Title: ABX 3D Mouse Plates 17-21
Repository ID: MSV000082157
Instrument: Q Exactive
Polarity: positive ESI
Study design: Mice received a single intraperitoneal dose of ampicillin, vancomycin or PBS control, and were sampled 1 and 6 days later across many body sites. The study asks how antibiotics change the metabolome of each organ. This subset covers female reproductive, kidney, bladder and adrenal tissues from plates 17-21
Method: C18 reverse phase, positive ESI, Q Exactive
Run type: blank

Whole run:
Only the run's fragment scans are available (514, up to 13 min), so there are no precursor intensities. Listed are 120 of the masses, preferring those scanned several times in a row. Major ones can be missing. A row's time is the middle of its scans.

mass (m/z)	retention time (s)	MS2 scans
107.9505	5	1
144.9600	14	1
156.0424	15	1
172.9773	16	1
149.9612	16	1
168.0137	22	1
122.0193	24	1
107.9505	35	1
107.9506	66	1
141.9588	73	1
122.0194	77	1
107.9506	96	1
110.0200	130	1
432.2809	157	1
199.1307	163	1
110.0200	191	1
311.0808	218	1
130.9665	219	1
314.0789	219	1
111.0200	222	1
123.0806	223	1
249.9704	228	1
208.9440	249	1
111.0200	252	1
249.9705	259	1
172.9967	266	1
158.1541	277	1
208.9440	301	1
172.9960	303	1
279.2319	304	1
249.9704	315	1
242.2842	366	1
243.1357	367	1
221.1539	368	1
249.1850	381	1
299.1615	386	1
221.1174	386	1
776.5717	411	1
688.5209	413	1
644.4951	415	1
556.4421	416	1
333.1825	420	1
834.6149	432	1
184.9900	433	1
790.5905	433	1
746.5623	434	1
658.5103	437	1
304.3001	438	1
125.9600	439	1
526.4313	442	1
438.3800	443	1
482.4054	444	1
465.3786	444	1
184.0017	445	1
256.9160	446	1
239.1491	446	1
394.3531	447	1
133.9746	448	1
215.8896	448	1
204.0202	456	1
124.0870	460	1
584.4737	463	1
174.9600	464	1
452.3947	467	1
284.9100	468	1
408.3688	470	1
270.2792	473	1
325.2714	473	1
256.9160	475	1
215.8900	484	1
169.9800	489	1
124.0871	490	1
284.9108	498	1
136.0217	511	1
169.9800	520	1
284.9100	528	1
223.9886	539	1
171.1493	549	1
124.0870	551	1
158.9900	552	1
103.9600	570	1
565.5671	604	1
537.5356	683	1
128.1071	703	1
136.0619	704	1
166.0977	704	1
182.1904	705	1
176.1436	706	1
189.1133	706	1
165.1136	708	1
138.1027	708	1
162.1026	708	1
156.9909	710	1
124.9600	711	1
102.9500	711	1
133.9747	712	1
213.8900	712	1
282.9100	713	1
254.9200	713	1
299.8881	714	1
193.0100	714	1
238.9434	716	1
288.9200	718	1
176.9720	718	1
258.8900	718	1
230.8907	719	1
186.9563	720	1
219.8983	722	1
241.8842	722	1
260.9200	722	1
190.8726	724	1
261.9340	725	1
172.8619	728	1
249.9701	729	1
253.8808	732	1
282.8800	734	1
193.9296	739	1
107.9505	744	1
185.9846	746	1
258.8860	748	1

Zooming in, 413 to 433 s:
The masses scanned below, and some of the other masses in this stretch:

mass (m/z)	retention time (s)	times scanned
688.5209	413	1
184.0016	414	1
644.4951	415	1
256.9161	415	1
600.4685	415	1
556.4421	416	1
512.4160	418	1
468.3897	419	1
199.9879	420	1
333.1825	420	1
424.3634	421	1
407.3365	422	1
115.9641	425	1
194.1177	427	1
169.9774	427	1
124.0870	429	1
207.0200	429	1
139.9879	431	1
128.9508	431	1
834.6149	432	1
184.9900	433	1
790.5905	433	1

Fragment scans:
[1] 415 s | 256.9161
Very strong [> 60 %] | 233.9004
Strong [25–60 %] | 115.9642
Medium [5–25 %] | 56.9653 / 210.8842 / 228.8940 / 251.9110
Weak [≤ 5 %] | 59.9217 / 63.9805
Reads as inorganic or metal-containing ion.

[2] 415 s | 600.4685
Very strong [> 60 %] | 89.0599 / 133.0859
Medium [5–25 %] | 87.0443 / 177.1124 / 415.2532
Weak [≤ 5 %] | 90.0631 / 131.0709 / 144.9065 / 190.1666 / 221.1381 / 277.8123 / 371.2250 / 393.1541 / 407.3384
[M+NH4]+ of C30H62O10; probably Polidocanol, CCCCCCCCCCCCOCCOCCOCCOCCOCCOCCOCCOCCOCCO or a near isomer. Class: Organooxygen compounds.
Peaks:
- 87.0443: C4H7O2+
- 89.0599: C4H9O2+
- 133.0859: C6H13O3+
- 177.1124: C8H17O4+
- 415.2532: C18H39O10+ loss of C12H27N

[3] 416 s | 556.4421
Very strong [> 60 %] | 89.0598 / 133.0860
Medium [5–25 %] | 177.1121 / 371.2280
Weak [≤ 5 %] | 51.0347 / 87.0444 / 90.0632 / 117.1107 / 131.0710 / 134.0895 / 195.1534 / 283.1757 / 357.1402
[M+NH4]+ of C28H58O9; probably Octaethylene glycol monododecyl ether, CCCCCCCCCCCCOCCOCCOCCOCCOCCOCCOCCOCCO or a near isomer. Class: Organooxygen compounds.
Peaks:
- 89.0598: C4H9O2+
- 133.0860: C6H13O3+
- 177.1121: C8H17O4+
- 371.2280: C16H35O9+ loss of C12H27N

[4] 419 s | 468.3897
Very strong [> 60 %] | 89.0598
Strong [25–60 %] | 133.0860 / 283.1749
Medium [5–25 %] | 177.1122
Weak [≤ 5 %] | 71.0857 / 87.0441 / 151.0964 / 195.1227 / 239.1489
Likely formula C24H50O7 ([M+NH4]+, ion C24H54NO7+). Class: Organooxygen compounds.
Peaks:
- 195.1227: C8H19O5+
- 283.1749: C12H27O7+ loss of C12H27N
Ranked candidates for C24H50O7 [M+NH4]+:
- 0.38 Hexaethylene glycol monododecyl ether, CCCCCCCCCCCCOCCOCCOCCOCCOCCOCCO
- 0.05 CCCCCCCCCCC(C)OCCOCCOCCOCCOCCOCCO (in silico)
- 0.57 other

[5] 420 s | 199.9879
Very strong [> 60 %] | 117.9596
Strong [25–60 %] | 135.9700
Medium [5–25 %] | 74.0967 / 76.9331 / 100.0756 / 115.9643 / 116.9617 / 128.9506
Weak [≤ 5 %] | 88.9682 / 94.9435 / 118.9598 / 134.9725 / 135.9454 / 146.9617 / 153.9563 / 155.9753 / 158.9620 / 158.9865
Reads as inorganic or metal-containing ion.

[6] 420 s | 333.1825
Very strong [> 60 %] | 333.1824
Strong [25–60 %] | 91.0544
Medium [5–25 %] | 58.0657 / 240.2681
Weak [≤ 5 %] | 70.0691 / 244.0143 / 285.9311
Ion formula probably C18H30KO3+. Another ion of the same compound would help confirm this.

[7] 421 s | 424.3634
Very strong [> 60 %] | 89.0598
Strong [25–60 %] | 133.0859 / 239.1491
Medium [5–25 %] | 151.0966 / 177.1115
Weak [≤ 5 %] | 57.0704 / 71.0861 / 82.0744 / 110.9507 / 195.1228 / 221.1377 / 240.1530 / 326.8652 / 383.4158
[M+NH4]+ of C22H46O6; probably Laureth-5, CCCCCCCCCCCCOCCOCCOCCOCCOCCO or a near isomer. Class: Organooxygen compounds.
Peaks:
- 151.0966: C6H15O4+
- 195.1228: C8H19O5+
- 239.1491: C10H23O6+ loss of C12H27N
Ranked candidates for C22H46O6 [M+NH4]+:
- 0.49 Laureth-5, CCCCCCCCCCCCOCCOCCOCCOCCOCCO
- 0.17 CCCCCCCCCCC(C)OCCOCCOCCOCCOCCO
- 0.09 CCCCCCCCCC(CC)OCCOCCOCCOCCOCCO
- 0.04 CCCCCCCC(CCCC)OCCOCCOCCOCCOCCO
- 0.21 other

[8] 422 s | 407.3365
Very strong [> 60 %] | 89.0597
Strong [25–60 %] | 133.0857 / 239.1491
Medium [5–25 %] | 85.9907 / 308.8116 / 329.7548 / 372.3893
Comes out with scan 7, and the two masses fit one molecule, C22H46O6, as [M+NH4]+ there and [M+H]+ here. [M+H]+ of C22H46O6; probably Laureth-5, CCCCCCCCCCCCOCCOCCOCCOCCOCCO or a near isomer. Class: Organooxygen compounds.
Peaks:
- 239.1491: C10H23O6+ loss of C12H24

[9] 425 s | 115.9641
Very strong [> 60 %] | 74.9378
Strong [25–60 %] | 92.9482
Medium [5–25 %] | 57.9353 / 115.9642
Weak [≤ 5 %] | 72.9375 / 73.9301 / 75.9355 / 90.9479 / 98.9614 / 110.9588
Reads as inorganic or metal-containing ion.

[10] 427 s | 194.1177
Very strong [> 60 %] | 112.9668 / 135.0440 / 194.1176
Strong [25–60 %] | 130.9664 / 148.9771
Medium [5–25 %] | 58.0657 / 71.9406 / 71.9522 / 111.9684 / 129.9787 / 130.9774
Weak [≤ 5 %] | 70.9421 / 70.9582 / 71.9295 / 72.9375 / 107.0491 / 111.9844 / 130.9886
The ion is C11H16NO2+. Some main peaks are unassigned, so the spectrum may be mixed.

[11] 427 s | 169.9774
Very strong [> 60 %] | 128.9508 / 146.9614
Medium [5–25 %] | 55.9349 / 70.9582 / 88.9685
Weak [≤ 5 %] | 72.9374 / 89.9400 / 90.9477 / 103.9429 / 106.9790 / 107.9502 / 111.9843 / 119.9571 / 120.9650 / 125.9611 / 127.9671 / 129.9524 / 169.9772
Reads as inorganic or metal-containing ion.

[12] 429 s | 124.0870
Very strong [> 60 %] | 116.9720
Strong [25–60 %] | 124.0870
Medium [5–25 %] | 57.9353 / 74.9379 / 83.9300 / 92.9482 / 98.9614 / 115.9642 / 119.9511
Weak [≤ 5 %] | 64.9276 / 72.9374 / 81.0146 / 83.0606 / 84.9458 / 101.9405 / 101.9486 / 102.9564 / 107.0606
Reads as inorganic or metal-containing ion.

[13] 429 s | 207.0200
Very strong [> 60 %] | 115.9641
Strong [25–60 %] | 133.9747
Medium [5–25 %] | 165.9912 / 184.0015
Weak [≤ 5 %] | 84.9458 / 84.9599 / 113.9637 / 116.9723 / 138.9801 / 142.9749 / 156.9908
Reads as inorganic or metal-containing ion. A better scan would help confirm this.

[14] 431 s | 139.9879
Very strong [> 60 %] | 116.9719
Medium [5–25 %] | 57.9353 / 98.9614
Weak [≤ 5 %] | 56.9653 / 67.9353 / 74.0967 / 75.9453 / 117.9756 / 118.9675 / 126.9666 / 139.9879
Reads as inorganic or metal-containing ion. A better scan would help confirm this.

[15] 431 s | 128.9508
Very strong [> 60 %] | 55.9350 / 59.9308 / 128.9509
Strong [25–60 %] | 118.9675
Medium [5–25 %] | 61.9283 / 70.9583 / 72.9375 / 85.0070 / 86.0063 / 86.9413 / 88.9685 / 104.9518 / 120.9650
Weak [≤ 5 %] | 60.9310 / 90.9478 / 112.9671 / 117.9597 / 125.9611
Reads as inorganic or metal-containing ion.

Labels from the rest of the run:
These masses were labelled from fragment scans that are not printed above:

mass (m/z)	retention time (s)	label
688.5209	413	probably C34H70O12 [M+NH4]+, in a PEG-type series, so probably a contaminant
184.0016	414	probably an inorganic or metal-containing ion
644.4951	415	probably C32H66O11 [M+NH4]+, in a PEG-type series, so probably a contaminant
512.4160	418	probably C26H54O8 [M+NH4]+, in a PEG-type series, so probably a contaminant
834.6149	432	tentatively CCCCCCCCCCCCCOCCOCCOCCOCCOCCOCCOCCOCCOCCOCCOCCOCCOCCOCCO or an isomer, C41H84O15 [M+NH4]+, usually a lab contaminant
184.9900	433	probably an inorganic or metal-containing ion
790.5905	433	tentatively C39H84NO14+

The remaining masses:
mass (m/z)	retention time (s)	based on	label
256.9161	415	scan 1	probably an inorganic or metal-containing ion
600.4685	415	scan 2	likely Polidocanol or an isomer, C30H62O10 [M+NH4]+, usually a lab contaminant
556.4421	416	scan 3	likely Octaethylene glycol monododecyl ether or an isomer, C28H58O9 [M+NH4]+, usually a lab contaminant
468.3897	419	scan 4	probably C24H50O7 [M+NH4]+, in a PEG-type series, so probably a contaminant
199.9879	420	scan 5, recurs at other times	probably an inorganic or metal-containing ion (perhaps background, or a peak's tail)
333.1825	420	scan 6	tentatively C18H30KO3+
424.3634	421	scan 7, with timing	probably [M+NH4]+ of the molecule that gives 407.3365 (likely Laureth-5 or an isomer), usually a lab contaminant
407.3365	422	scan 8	likely Laureth-5 or an isomer, C22H46O6 [M+H]+, usually a lab contaminant
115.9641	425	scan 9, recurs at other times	probably an inorganic or metal-containing ion (perhaps background, or a peak's tail)
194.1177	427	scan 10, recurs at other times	probably C11H16NO2+ (the spectrum may be mixed) (perhaps background, or a peak's tail)
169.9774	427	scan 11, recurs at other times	probably an inorganic or metal-containing ion (perhaps background, or a peak's tail)
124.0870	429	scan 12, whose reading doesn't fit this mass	not assigned
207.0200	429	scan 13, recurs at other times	probably an inorganic or metal-containing ion (perhaps background, or a peak's tail)
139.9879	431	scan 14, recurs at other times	probably an inorganic or metal-containing ion (perhaps background, or a peak's tail)
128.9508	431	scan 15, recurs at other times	probably an inorganic or metal-containing ion (perhaps background, or a peak's tail)

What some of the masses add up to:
- At 422 s, 2 masses probably come from one molecule, likely Laureth-5 or an isomer (C22H46O6), usually a lab contaminant: 407.3365 [M+H]+ and 424.3634 [M+NH4]+.